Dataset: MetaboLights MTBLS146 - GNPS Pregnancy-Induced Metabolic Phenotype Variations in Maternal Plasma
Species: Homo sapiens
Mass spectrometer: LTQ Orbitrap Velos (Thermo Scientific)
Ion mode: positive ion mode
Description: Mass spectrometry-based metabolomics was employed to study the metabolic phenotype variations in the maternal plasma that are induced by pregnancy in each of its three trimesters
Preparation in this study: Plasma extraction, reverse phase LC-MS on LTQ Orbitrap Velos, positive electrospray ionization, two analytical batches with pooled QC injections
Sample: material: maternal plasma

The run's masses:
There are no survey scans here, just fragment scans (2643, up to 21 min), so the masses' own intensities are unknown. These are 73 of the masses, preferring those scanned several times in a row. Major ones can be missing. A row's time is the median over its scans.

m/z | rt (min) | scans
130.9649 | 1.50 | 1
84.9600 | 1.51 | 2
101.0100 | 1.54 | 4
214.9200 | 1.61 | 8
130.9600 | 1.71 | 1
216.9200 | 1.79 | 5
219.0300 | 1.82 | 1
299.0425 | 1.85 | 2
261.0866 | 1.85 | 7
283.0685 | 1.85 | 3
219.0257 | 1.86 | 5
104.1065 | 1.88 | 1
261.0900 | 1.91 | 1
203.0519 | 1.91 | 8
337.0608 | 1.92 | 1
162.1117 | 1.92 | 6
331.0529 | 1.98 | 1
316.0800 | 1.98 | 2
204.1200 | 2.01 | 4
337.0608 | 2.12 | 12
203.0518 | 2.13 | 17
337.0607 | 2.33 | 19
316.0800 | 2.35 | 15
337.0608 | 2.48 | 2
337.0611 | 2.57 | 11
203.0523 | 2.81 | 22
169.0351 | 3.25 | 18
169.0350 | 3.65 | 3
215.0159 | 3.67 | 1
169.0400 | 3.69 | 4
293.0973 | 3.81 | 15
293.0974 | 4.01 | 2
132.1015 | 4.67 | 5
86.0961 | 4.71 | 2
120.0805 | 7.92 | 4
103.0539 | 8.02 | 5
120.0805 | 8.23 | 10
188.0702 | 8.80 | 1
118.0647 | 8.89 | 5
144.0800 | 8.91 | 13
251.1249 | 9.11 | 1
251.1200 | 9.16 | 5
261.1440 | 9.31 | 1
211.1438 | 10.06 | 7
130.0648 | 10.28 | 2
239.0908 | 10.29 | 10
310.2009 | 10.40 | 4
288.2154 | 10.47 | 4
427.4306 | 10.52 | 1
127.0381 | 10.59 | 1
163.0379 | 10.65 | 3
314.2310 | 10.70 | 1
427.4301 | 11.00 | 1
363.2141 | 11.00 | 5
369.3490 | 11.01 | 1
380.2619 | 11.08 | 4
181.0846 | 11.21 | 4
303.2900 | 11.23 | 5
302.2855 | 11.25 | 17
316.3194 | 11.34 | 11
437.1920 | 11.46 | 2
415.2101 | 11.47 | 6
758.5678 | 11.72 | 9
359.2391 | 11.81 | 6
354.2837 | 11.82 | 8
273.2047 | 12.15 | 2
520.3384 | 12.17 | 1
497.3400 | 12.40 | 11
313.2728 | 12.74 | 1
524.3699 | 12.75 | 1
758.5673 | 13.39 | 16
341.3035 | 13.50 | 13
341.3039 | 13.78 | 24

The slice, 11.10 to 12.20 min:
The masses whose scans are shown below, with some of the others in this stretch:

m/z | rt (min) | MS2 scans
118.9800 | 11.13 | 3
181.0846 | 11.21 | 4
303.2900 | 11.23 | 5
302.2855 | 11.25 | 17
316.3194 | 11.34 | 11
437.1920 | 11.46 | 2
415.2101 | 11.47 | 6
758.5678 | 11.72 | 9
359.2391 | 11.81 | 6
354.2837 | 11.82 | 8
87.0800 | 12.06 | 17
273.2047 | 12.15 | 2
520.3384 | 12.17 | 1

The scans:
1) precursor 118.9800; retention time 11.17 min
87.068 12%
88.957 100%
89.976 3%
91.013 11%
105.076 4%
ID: Reads as inorganic or metal-containing ion. A better scan would help confirm this.

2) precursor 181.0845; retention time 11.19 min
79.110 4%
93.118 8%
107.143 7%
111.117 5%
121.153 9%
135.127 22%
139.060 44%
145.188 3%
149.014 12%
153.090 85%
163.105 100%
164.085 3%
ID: Tentative composition C10H13O3+. A better scan would help confirm this. Much of the strong signal is not assigned to this ion.

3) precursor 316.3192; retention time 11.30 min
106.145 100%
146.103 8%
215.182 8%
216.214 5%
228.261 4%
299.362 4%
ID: Tentative composition C19H42NO2+. A better scan would help confirm this. Much of the strong signal is not assigned to this ion.

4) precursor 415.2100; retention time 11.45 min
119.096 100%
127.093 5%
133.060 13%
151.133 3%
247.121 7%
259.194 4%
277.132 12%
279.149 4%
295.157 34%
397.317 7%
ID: Tentative composition C24H31O6+. A better scan would help confirm this. Much of the strong signal is not assigned to this ion.

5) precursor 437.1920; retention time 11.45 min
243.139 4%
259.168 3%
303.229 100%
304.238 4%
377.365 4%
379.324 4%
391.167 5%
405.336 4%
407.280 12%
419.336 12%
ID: Tentative composition C24H30NaO6+. Another ion of the same compound would help confirm this. Much of the strong signal is not assigned to this ion.

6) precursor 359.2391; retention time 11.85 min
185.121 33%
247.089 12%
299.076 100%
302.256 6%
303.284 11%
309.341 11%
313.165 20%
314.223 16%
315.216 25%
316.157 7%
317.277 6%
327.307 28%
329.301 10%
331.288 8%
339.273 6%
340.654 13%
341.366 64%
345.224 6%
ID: Reads as siloxane background ion. A better scan would help confirm this.

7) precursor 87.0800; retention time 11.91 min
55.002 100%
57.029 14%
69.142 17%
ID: Tentative composition C5H11O+. A better scan would help confirm this. Much of the strong signal is not assigned to this ion.

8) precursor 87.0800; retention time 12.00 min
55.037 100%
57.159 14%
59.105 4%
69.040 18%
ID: Tentative composition C5H11O+. A better scan would help confirm this. Much of the strong signal is not assigned to this ion.

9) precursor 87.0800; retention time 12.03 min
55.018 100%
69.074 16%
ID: Tentative composition C5H11O+. A better scan would help confirm this. Much of the strong signal is not assigned to this ion.

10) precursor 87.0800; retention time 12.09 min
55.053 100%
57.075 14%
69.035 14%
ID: Likely formula C5H10O ([M+H]+, ion C5H11O+). A better scan would help confirm this.
Fragment ions:
  55.053 C4H7+ loss of CH4O
Ranked candidates for C5H10O [M+H]+:
  0.28 PRENOL, CC(C)=CCO
  0.05 Isovaleraldehyde, CC(C)CC=O
  0.04 2-methylbutanal, CCC(C)C=O
  0.63 other

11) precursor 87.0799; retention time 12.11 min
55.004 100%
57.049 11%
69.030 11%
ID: Tentative composition C5H11O+. A better scan would help confirm this. Much of the strong signal is not assigned to this ion.

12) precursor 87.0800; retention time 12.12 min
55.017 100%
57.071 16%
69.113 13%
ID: Tentative composition C5H11O+. A better scan would help confirm this. Much of the strong signal is not assigned to this ion.

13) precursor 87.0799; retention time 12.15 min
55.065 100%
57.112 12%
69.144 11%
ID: Composition C5H11O+; not identified further. A better scan would help confirm this. Much of the strong signal is not assigned to this ion.

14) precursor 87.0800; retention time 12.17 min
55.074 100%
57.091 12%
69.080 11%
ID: Composition C5H11O+; not identified further. A better scan would help confirm this. Much of the strong signal is not assigned to this ion.

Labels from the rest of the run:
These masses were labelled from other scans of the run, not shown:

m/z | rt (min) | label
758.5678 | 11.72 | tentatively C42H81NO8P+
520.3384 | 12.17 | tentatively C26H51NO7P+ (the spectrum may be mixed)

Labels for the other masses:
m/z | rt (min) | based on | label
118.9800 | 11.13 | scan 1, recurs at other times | probably an inorganic or metal-containing ion (perhaps background, or a peak's tail)
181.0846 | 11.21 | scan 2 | tentatively C10H13O3+ (the spectrum may be mixed)
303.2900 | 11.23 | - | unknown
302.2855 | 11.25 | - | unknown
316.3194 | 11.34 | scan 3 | tentatively C19H42NO2+ (the spectrum may be mixed)
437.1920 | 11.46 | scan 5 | tentatively C24H30NaO6+ (the spectrum may be mixed)
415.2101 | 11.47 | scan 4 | tentatively C24H31O6+ (the spectrum may be mixed)
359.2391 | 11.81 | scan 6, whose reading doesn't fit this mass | unknown
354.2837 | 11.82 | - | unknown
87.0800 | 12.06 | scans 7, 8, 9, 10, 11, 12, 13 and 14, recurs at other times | probably C5H10O [M+H]+ (perhaps background, or a peak's tail)
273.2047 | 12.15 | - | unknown